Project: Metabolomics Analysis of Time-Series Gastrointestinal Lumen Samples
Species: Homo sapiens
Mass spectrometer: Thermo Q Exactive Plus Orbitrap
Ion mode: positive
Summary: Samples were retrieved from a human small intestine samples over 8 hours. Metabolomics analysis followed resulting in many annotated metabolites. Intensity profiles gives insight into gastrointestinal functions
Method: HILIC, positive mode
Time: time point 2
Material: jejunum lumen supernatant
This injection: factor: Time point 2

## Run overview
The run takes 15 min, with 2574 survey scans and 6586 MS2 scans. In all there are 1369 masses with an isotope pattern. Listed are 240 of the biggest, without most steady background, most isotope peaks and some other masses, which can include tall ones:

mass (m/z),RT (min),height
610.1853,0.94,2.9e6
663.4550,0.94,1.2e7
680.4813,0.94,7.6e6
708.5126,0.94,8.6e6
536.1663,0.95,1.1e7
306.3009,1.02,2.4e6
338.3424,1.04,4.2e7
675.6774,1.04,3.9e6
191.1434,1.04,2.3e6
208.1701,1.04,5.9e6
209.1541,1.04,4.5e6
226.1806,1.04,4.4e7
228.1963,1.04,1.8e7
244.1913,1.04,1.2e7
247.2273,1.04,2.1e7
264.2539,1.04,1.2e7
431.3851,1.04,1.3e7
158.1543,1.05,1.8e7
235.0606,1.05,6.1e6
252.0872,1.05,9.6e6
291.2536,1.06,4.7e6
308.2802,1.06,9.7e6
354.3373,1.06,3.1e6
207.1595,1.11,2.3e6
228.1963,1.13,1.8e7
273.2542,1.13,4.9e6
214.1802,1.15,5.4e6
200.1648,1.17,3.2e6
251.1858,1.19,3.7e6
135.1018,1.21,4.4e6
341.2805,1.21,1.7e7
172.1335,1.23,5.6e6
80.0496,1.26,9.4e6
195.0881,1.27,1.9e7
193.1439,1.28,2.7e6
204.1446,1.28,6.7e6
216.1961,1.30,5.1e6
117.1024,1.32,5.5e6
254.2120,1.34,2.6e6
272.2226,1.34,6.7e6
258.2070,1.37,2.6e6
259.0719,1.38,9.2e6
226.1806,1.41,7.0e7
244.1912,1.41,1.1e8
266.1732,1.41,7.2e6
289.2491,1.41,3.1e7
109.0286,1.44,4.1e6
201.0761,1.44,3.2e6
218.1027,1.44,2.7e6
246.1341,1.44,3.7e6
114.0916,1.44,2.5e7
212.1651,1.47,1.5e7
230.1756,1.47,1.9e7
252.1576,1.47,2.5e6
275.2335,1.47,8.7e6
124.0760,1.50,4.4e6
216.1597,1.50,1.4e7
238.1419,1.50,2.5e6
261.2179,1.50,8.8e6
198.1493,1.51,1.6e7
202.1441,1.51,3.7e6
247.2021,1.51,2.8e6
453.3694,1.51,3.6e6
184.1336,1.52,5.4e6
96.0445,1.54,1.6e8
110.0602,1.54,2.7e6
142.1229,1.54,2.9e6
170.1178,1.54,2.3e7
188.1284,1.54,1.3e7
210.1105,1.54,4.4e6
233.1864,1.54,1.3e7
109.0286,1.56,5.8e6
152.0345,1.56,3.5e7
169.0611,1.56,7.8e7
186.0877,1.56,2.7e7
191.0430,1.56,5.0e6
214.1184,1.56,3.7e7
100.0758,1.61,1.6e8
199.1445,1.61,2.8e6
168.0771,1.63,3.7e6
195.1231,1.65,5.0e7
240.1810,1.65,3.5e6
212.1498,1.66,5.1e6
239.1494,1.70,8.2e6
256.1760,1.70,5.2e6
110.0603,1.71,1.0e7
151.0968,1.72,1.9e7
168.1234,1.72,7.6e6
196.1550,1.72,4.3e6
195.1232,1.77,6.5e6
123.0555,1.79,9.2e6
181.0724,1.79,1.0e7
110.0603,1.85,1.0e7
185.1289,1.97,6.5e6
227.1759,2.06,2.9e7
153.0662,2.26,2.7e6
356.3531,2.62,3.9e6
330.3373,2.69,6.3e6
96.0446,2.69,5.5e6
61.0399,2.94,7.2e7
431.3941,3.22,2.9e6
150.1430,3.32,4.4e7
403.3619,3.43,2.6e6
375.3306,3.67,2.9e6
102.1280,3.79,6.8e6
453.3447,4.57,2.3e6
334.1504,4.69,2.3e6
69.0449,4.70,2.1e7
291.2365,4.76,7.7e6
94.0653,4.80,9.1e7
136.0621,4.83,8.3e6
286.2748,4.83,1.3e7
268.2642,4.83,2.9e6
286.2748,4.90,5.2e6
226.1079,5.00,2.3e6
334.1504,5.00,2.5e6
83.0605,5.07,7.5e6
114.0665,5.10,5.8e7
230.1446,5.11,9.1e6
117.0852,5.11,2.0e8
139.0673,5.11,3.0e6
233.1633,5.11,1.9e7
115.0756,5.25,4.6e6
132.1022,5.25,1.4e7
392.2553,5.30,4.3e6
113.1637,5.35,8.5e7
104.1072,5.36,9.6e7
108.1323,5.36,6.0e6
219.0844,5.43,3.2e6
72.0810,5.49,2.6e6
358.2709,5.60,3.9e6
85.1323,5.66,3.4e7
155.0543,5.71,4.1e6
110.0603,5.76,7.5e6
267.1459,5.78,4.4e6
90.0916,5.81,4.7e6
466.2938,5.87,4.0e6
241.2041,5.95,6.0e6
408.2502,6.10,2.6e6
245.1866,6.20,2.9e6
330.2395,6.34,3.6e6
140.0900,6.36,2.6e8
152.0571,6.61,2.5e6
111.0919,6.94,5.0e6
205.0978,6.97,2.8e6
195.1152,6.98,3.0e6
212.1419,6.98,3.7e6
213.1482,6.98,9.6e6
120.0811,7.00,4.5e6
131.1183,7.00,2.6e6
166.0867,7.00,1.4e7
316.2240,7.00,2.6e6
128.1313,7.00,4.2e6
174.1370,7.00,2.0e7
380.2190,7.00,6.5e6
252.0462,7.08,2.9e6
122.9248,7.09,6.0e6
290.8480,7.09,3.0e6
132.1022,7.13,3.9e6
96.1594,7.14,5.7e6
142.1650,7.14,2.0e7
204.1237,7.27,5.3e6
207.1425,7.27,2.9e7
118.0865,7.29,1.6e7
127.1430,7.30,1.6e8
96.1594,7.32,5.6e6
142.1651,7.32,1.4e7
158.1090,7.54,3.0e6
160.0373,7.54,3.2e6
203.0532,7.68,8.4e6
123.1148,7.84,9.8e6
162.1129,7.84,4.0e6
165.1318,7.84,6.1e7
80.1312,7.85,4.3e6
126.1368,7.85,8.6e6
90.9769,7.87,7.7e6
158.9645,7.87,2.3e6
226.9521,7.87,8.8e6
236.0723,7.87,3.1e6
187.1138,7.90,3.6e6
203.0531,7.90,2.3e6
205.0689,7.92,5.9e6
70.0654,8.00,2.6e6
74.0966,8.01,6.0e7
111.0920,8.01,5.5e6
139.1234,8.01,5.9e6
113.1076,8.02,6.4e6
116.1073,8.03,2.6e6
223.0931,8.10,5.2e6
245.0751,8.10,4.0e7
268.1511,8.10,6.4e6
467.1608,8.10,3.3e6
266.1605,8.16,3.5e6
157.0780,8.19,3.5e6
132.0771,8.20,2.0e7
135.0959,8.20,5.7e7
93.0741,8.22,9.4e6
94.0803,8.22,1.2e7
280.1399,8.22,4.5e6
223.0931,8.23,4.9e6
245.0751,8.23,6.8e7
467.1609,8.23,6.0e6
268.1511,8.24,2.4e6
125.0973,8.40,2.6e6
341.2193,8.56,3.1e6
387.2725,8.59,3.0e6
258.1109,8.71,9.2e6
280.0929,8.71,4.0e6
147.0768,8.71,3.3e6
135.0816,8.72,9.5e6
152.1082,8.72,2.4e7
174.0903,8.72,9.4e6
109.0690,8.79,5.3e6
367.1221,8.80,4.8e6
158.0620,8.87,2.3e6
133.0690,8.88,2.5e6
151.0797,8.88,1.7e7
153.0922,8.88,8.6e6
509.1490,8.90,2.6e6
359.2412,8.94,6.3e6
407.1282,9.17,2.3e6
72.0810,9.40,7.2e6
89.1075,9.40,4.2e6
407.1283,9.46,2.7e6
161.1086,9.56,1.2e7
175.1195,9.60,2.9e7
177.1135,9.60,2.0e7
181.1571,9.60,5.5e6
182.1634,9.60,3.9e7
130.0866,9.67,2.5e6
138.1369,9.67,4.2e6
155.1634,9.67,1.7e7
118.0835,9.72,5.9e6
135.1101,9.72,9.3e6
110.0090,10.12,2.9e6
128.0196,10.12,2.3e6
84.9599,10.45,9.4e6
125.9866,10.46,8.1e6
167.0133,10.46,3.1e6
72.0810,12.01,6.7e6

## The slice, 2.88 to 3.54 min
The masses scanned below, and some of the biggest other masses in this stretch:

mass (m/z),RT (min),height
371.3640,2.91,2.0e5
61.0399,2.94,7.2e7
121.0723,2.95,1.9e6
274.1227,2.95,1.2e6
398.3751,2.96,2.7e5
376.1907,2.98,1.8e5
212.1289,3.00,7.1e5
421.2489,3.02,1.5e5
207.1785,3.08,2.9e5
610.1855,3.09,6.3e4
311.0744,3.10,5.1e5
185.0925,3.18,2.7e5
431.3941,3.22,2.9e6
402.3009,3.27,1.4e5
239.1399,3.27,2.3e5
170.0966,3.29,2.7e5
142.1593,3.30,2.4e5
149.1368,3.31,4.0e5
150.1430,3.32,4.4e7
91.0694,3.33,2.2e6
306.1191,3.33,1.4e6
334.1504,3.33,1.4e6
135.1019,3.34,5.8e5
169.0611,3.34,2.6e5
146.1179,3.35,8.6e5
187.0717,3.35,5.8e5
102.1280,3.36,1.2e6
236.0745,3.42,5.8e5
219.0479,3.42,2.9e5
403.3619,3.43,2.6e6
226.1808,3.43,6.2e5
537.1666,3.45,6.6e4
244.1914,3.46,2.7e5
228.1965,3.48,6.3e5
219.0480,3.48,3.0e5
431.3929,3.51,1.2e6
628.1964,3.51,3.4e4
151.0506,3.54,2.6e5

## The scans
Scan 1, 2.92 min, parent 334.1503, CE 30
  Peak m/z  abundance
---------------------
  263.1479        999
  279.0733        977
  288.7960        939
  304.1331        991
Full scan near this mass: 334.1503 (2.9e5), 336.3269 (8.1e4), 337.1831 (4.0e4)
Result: Tentative composition C14H24NO8+. A better scan would help confirm this. Much of the strong signal is not assigned to this ion.

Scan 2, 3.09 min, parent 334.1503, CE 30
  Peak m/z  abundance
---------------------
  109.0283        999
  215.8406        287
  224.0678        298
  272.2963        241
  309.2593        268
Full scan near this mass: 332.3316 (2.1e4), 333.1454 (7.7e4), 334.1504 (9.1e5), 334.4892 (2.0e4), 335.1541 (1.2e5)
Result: Tentative composition C14H24NO8+. A better scan would help confirm this.
Chance of each structure for C14H25NO9 [M+H-H2O]+: COC1OC(COC(=O)CNC(=O)OC(C)(C)C)C(O)C(O)C1O: 13% | other: 87%
Peak formulas, by exact mass: 109.0283 C6H5O2+ | 224.0678 C11H12O5+•

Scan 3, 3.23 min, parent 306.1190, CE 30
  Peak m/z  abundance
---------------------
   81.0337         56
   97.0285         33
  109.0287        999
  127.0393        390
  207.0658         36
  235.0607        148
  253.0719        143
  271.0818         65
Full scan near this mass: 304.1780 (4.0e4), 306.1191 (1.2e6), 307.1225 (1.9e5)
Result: The ion is C12H20NO8+.
Peak formulas, by exact mass: 81.0337 C5H5O+ | 109.0287 C6H5O2+ | 127.0393 C6H7O3+ | 235.0607 C12H11O5+ | 253.0719 C12H13O6+ (2 H2O + NH3 lost) | 271.0818 C12H15O7+ (H2O + NH3 lost)

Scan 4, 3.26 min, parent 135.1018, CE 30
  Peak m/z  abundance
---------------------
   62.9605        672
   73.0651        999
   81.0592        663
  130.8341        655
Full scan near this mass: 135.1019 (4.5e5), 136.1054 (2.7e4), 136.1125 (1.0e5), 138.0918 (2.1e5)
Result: Likely formula C6H14O3 ([M+H]+, ion C6H15O3+). Much of the strong signal is not assigned to this ion.

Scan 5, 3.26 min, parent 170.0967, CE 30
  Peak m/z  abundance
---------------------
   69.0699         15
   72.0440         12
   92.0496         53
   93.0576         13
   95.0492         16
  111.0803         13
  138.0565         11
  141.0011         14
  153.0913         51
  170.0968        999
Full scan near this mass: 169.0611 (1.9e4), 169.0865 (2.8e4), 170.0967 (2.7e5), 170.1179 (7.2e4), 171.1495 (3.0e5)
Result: The ion is C12H12N+.

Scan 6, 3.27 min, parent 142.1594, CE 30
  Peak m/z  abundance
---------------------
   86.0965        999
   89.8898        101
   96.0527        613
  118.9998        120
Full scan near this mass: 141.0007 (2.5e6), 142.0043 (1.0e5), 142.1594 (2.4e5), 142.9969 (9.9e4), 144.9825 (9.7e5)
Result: The ion is C9H20N+.
Peak formulas, by exact mass: 86.0965 C5H12N+ (C4H8 lost)

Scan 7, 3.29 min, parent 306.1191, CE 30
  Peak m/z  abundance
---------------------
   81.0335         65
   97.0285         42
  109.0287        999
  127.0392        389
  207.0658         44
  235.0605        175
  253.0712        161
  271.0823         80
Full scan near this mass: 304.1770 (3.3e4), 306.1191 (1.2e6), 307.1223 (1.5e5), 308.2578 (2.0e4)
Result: The ion is C12H20NO8+.
Peak formulas, by exact mass: 81.0335 C5H5O+ | 97.0285 C5H5O2+ | 109.0287 C6H5O2+ | 127.0392 C6H7O3+ | 207.0658 C11H11O4+ | 235.0605 C12H11O5+ | 253.0712 C12H13O6+ (2 H2O + NH3 lost) | 271.0823 C12H15O7+ (H2O + NH3 lost)

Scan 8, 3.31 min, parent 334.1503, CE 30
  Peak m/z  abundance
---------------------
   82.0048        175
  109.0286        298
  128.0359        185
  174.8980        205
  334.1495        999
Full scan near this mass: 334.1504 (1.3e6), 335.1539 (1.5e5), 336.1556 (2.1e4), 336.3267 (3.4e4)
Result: Tentative composition C14H24NO8+. A better scan would help confirm this.
Peak formulas, by exact mass: 82.0048 C4H2O2+• | 109.0286 C6H5O2+ | 334.1495 C14H24NO8+ precursor

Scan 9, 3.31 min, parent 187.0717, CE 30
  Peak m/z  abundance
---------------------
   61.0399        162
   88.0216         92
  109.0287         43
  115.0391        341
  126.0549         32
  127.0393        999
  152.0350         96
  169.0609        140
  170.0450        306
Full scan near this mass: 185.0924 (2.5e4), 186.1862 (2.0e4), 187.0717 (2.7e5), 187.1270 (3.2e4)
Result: Likely formula C7H10N2O4 ([M+H]+, ion C7H11N2O4+).
Peak formulas, by exact mass: 109.0287 C6H5O2+ (CH6N2O2 lost) | 115.0391 C5H7O3+ (C2H4N2O lost) | 127.0393 C6H7O3+ (CH4N2O lost) | 152.0350 C7H6NO3+ (H2O + NH3 lost) | 169.0609 C7H9N2O3+ (H2O lost) | 170.0450 C7H8NO4+ (NH3 lost)

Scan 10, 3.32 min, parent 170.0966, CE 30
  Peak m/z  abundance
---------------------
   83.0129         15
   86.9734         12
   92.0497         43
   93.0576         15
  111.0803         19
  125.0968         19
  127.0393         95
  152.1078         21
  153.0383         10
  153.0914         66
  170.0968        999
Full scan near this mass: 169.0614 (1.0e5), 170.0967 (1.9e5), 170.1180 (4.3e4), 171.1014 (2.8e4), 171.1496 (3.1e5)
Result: The ion is C12H12N+. A better scan would help confirm this.

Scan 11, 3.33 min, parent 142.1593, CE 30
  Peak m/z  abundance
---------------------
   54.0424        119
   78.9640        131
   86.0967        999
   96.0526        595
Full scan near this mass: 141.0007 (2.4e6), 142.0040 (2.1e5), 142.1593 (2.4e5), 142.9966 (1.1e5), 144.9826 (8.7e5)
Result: The ion is C9H20N+.
Peak formulas, by exact mass: 86.0967 C5H12N+ (C4H8 lost)

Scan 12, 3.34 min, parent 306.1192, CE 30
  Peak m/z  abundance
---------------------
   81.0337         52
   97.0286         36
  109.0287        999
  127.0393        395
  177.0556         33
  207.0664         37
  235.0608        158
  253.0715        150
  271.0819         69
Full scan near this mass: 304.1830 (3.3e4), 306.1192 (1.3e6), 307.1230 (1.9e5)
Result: The ion is C12H20NO8+.
Peak formulas, by exact mass: 81.0337 C5H5O+ | 109.0287 C6H5O2+ | 127.0393 C6H7O3+ | 235.0608 C12H11O5+ | 253.0715 C12H13O6+ (2 H2O + NH3 lost) | 271.0819 C12H15O7+ (H2O + NH3 lost)

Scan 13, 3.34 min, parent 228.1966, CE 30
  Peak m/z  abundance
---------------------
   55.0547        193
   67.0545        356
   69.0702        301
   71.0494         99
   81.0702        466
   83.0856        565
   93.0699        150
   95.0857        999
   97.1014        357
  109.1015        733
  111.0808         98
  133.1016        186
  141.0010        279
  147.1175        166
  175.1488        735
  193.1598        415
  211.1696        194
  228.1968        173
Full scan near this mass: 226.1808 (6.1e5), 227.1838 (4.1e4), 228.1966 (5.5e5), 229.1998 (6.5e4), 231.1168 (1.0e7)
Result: The ion is C13H26NO2+. Class: Fatty Acyls.
Peak formulas, by exact mass: 55.0547 C4H7+ | 67.0545 C5H7+ | 69.0702 C5H9+ | 71.0494 C4H7O+ | 81.0702 C6H9+ | 83.0856 C6H11+ | 93.0699 C7H9+ | 95.0857 C7H11+ | 97.1014 C7H13+ | 109.1015 C8H13+ | 111.0808 C7H11O+ | 133.1016 C10H13+ | 147.1175 C11H15+ | 175.1488 C13H19+ (2 H2O + NH3 lost) | 193.1598 C13H21O+ (H2O + NH3 lost) | 211.1696 C13H23O2+ (NH3 lost) | 228.1968 C13H26NO2+ precursor

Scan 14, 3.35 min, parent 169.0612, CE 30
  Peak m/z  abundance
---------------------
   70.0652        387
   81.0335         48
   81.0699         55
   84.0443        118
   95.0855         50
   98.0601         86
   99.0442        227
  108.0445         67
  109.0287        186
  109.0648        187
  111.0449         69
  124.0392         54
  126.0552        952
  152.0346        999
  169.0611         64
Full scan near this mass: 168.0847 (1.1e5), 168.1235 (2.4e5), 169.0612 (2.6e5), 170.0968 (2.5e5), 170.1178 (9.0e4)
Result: Likely formula C7H8N2O3 ([M+H]+, ion C7H9N2O3+).
Peak formulas, by exact mass: 70.0652 C4H8N+ (C3HNO3 lost) | 81.0335 C5H5O+ (C2H4N2O2 lost) | 81.0699 C6H9+ (CN2O3 lost) | 84.0443 C4H6NO+ (C3H3NO2 lost) | 98.0601 C5H8NO+ (C2HNO2 lost) | 99.0442 C5H7O2+ (C2H2N2O lost) | 108.0445 C6H6NO+ (CH3NO2 lost) | 109.0287 C6H5O2+ (CH4N2O lost) | 111.0449 C6H7O2+ (CH2N2O lost) | 124.0392 C6H6NO2+ (CH3NO lost) | 126.0552 C6H8NO2+ (HNCO lost) | 152.0346 C7H6NO3+ (NH3 lost) | 169.0611 C7H9N2O3+ precursor

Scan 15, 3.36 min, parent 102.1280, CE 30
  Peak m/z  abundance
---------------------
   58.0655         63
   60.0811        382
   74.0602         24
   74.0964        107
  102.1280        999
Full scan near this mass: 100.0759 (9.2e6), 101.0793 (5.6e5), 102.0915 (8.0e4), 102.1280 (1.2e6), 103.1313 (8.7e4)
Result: The ion is C6H16N+.
Peak formulas, by exact mass: 58.0655 C3H8N+ (C3H8 lost) | 60.0811 C3H10N+ (C3H6 lost) | 74.0964 C4H12N+ (C2H4 lost) | 102.1280 C6H16N+ precursor

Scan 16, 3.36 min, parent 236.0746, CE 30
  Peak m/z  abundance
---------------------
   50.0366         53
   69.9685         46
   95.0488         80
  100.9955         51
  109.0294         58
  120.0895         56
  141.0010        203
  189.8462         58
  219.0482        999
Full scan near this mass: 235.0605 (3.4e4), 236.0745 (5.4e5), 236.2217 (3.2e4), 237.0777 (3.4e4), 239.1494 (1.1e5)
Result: [M+NH4]+ of C12H10O2S: Diphenylsulfone, O=S(=O)(c1ccccc1)c1ccccc1. Class: Benzene and substituted derivatives.
Chance of each structure for C12H10O2S [M+NH4]+: Diphenylsulfone, O=S(=O)(c1ccccc1)c1ccccc1: 94% | other: 6%
Peak formulas, by exact mass: 95.0488 C6H7O+ | 109.0294 C6H5O2+ | 141.0010 C6H5O2S+ from *S(=O)(=O)c1ccccc1 | 219.0482 C12H11O2S+ (NH3 lost)

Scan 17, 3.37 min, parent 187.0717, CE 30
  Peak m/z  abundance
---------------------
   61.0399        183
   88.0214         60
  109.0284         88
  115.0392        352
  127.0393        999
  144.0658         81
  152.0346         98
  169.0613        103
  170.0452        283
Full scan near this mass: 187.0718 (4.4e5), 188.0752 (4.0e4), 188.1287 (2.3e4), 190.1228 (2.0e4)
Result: Likely formula C7H10N2O4 ([M+H]+, ion C7H11N2O4+).
Peak formulas, by exact mass: 109.0284 C6H5O2+ (CH6N2O2 lost) | 115.0392 C5H7O3+ (C2H4N2O lost) | 127.0393 C6H7O3+ (CH4N2O lost) | 144.0658 C6H10NO3+ (HNCO lost) | 152.0346 C7H6NO3+ (H2O + NH3 lost) | 169.0613 C7H9N2O3+ (H2O lost) | 170.0452 C7H8NO4+ (NH3 lost)

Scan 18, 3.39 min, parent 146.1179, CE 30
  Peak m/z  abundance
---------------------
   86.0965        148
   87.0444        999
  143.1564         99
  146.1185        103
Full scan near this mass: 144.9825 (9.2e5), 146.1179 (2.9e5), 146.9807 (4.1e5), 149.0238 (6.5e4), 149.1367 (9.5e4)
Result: The ion is C7H16NO2+.
Peak formulas, by exact mass: 86.0965 C5H12N+ (C2H4O2 lost) | 87.0444 C4H7O2+ (C3H9N lost) | 146.1185 C7H16NO2+ precursor

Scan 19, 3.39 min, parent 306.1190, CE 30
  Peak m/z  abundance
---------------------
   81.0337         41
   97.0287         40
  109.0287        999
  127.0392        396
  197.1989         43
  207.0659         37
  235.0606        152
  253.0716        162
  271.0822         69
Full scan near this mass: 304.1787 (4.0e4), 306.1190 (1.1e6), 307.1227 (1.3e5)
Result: The ion is C12H20NO8+.
Peak formulas, by exact mass: 81.0337 C5H5O+ | 97.0287 C5H5O2+ | 109.0287 C6H5O2+ | 127.0392 C6H7O3+ | 235.0606 C12H11O5+ | 253.0716 C12H13O6+ (2 H2O + NH3 lost) | 271.0822 C12H15O7+ (H2O + NH3 lost)

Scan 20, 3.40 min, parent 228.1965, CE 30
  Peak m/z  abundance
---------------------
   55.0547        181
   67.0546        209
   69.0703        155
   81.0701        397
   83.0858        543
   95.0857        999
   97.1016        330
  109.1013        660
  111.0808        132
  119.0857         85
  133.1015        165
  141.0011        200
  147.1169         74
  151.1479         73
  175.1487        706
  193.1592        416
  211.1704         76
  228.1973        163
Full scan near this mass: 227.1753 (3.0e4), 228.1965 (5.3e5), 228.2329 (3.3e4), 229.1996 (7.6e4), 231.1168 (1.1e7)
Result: The ion is C13H26NO2+.
Peak formulas, by exact mass: 55.0547 C4H7+ | 67.0546 C5H7+ | 69.0703 C5H9+ | 81.0701 C6H9+ | 83.0858 C6H11+ | 95.0857 C7H11+ | 97.1016 C7H13+ | 109.1013 C8H13+ | 111.0808 C7H11O+ | 119.0857 C9H11+ | 133.1015 C10H13+ | 147.1169 C11H15+ | 151.1479 C11H19+ (C2H7NO2 lost) | 175.1487 C13H19+ (2 H2O + NH3 lost) | 193.1592 C13H21O+ (H2O + NH3 lost) | 211.1704 C13H23O2+ (NH3 lost) | 228.1973 C13H26NO2+ precursor

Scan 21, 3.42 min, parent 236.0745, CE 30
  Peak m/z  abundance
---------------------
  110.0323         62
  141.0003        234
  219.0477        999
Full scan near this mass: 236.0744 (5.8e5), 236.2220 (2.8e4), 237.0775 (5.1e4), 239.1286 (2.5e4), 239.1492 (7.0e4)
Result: The ion is C12H14NO2S+.
Peak formulas, by exact mass: 141.0003 C6H5O2S+ (C6H9N lost) | 219.0477 C12H11O2S+ (NH3 lost)

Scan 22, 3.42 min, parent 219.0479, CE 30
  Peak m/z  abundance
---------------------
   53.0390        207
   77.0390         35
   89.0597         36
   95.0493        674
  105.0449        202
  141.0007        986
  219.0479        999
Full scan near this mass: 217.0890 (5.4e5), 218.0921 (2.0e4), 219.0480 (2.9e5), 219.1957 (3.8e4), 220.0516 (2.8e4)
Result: Likely formula C12H10O2S ([M+H]+, ion C12H11O2S+). Class: Benzene and substituted derivatives.
Chance of each structure for C12H10O2S [M+H]+: Diphenylsulfone, O=S(=O)(c1ccccc1)c1ccccc1: 45% | other: 55%
Peak formulas, by exact mass: 53.0390 C4H5+ | 95.0493 C6H7O+ | 141.0007 C6H5O2S+ (C6H6 lost) | 219.0479 C12H11O2S+ precursor

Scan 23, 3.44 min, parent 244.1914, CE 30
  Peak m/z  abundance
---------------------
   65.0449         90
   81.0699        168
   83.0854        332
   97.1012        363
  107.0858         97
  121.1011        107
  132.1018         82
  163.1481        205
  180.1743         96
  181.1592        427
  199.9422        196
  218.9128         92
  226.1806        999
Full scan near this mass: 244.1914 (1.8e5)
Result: Likely formula C13H25NO3 ([M+H]+, ion C13H26NO3+).
Chance of each structure for C13H25NO3 [M+H]+: 12-formamidododecanoic acid, O=CNCCCCCCCCCCCC(=O)O: 16% | N-Undecanoylglycine, CCCCCCCCCCC(=O)NCC(=O)O: 9% | 13-amino-13-oxotridecanoic acid, NC(=O)CCCCCCCCCCCC(=O)O (in silico): 3% | other: 72%
Peak formulas, by exact mass: 81.0699 C6H9+ | 83.0854 C6H11+ | 97.1012 C7H13+ | 107.0858 C8H11+ | 121.1011 C9H13+ | 132.1018 C6H14NO2+ | 163.1481 C12H19+ | 180.1743 C12H22N+ (CH2O2 + H2O lost) | 181.1592 C12H21O+ (CH5NO2 lost) | 226.1806 C13H24NO2+ (H2O lost)

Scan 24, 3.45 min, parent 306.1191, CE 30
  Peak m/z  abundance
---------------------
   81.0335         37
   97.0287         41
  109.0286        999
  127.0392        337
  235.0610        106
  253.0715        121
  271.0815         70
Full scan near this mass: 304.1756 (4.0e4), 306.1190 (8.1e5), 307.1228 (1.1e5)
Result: The ion is C12H20NO8+.
Peak formulas, by exact mass: 97.0287 C5H5O2+ | 109.0286 C6H5O2+ | 127.0392 C6H7O3+ | 235.0610 C12H11O5+ | 253.0715 C12H13O6+ (2 H2O + NH3 lost) | 271.0815 C12H15O7+ (H2O + NH3 lost)

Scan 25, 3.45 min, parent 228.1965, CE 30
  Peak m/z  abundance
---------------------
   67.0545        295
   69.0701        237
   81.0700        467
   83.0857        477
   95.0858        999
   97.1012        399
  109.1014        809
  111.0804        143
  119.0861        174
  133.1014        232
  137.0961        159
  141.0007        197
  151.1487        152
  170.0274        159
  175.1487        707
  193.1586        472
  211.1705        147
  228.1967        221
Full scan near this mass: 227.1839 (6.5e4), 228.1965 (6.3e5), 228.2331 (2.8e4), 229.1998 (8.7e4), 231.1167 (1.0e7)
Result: The ion is C13H26NO2+. Class: Fatty Acyls.
Peak formulas, by exact mass: 67.0545 C5H7+ | 69.0701 C5H9+ | 81.0700 C6H9+ | 83.0857 C6H11+ | 95.0858 C7H11+ | 97.1012 C7H13+ | 109.1014 C8H13+ | 111.0804 C7H11O+ | 119.0861 C9H11+ | 133.1014 C10H13+ | 151.1487 C11H19+ (C2H7NO2 lost) | 175.1487 C13H19+ (2 H2O + NH3 lost) | 193.1586 C13H21O+ (H2O + NH3 lost) | 211.1705 C13H23O2+ (NH3 lost) | 228.1967 C13H26NO2+ precursor

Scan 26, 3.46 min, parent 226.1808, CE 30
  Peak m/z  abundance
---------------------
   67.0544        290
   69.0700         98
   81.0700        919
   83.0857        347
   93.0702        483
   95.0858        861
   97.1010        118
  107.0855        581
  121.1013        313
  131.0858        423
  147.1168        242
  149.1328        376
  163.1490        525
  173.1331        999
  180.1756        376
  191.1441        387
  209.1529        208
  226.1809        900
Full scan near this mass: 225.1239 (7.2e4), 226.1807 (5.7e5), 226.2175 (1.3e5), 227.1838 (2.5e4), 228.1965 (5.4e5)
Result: The ion is C13H24NO2+.
Peak formulas, by exact mass: 67.0544 C5H7+ | 69.0700 C5H9+ | 81.0700 C6H9+ | 83.0857 C6H11+ | 93.0702 C7H9+ | 95.0858 C7H11+ | 97.1010 C7H13+ | 107.0855 C8H11+ | 121.1013 C9H13+ | 131.0858 C10H11+ | 147.1168 C11H15+ | 149.1328 C11H17+ (C2H7NO2 lost) | 163.1490 C12H19+ (CH5NO2 lost) | 173.1331 C13H17+ (2 H2O + NH3 lost) | 180.1756 C12H22N+ (CH2O2 lost) | 191.1441 C13H19O+ (H2O + NH3 lost) | 226.1809 C13H24NO2+ precursor

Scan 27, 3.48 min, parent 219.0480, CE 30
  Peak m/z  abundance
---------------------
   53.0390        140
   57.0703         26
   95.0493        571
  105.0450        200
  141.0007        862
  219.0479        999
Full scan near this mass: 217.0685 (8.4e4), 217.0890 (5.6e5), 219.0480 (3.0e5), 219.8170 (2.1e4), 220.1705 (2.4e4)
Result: Likely formula C12H10O2S ([M+H]+, ion C12H11O2S+). Class: Benzene and substituted derivatives.
Chance of each structure for C12H10O2S [M+H]+: Diphenylsulfone, O=S(=O)(c1ccccc1)c1ccccc1: 45% | other: 55%
Peak formulas, by exact mass: 53.0390 C4H5+ | 95.0493 C6H7O+ | 141.0007 C6H5O2S+ (C6H6 lost) | 219.0479 C12H11O2S+ precursor

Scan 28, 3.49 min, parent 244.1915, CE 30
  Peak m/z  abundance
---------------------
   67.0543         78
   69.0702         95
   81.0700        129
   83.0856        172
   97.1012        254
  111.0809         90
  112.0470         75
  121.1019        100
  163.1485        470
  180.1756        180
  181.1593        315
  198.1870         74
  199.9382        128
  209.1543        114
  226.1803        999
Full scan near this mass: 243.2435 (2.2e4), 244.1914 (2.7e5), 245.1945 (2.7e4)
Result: The ion is C13H26NO3+. Class: Fatty Acyls.
Peak formulas, by exact mass: 67.0543 C5H7+ | 69.0702 C5H9+ | 81.0700 C6H9+ | 83.0856 C6H11+ | 97.1012 C7H13+ | 111.0809 C7H11O+ | 121.1019 C9H13+ | 163.1485 C12H19+ | 180.1756 C12H22N+ (CH2O2 + H2O lost) | 181.1593 C12H21O+ (CH5NO2 lost) | 209.1543 C13H21O2+ (H2O + NH3 lost) | 226.1803 C13H24NO2+ (H2O lost)

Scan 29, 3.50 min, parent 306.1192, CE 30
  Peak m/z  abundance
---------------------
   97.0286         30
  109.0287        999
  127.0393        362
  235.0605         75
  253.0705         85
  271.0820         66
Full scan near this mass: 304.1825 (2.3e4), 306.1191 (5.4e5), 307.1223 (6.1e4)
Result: The ion is C12H20NO8+.
Peak formulas, by exact mass: 109.0287 C6H5O2+ | 127.0393 C6H7O3+ | 235.0605 C12H11O5+ | 253.0705 C12H13O6+ (2 H2O + NH3 lost) | 271.0820 C12H15O7+ (H2O + NH3 lost)

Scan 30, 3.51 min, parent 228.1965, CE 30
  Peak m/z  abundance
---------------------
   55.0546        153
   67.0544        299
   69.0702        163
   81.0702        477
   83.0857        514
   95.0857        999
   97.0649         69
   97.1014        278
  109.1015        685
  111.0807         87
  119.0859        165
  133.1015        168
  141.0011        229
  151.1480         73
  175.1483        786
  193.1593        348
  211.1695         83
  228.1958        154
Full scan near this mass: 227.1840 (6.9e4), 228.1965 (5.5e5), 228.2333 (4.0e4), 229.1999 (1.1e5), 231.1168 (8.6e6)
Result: The ion is C13H26NO2+. Class: Fatty Acyls.
Peak formulas, by exact mass: 55.0546 C4H7+ | 67.0544 C5H7+ | 69.0702 C5H9+ | 81.0702 C6H9+ | 83.0857 C6H11+ | 95.0857 C7H11+ | 97.0649 C6H9O+ | 97.1014 C7H13+ | 109.1015 C8H13+ | 111.0807 C7H11O+ | 119.0859 C9H11+ | 133.1015 C10H13+ | 151.1480 C11H19+ (C2H7NO2 lost) | 175.1483 C13H19+ (2 H2O + NH3 lost) | 193.1593 C13H21O+ (H2O + NH3 lost) | 211.1695 C13H23O2+ (NH3 lost) | 228.1958 C13H26NO2+ precursor

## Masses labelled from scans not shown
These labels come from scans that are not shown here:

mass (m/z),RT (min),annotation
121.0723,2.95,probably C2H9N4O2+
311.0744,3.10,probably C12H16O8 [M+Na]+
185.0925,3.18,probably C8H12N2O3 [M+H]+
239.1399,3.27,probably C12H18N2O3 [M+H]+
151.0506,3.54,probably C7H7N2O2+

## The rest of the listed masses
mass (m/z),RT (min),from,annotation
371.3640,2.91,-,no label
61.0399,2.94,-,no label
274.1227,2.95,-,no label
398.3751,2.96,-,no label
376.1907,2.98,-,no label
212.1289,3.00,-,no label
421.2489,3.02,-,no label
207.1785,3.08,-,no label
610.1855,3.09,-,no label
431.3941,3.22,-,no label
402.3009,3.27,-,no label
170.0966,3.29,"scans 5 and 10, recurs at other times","probably C12H12N+ (perhaps background, or a peak's tail)"
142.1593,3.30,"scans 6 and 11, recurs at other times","C9H20N+ (perhaps background, or a peak's tail)"
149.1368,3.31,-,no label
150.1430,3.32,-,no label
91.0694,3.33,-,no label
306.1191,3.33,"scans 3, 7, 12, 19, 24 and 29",C12H20NO8+
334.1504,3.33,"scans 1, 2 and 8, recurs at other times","tentatively C14H24NO8+ (the spectrum may be mixed) (perhaps background, or a peak's tail)"
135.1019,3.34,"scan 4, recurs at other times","probably C6H14O3 [M+H]+ (the spectrum may be mixed) (perhaps background, or a peak's tail)"
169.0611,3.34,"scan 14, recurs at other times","probably C7H8N2O3 [M+H]+ (perhaps background, or a peak's tail)"
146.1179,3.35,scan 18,C7H16NO2+
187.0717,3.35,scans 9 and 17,probably C7H10N2O4 [M+H]+
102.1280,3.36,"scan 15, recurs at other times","C6H16N+ (perhaps background, or a peak's tail)"
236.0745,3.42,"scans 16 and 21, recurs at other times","Diphenylsulfone, C12H10O2S [M+NH4]+, usually a lab contaminant (perhaps background, or a peak's tail)"
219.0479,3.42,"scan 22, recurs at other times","probably C12H10O2S [M+H]+ (perhaps background, or a peak's tail)"
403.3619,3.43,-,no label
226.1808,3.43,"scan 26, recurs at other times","C13H24NO2+ (perhaps background, or a peak's tail)"
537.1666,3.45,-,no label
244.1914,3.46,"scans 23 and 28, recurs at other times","probably C13H25NO3 [M+H]+ (perhaps background, or a peak's tail)"
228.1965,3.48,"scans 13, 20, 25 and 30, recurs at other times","C13H26NO2+ (perhaps background, or a peak's tail)"
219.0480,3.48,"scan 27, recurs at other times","probably C12H10O2S [M+H]+ (perhaps background, or a peak's tail)"
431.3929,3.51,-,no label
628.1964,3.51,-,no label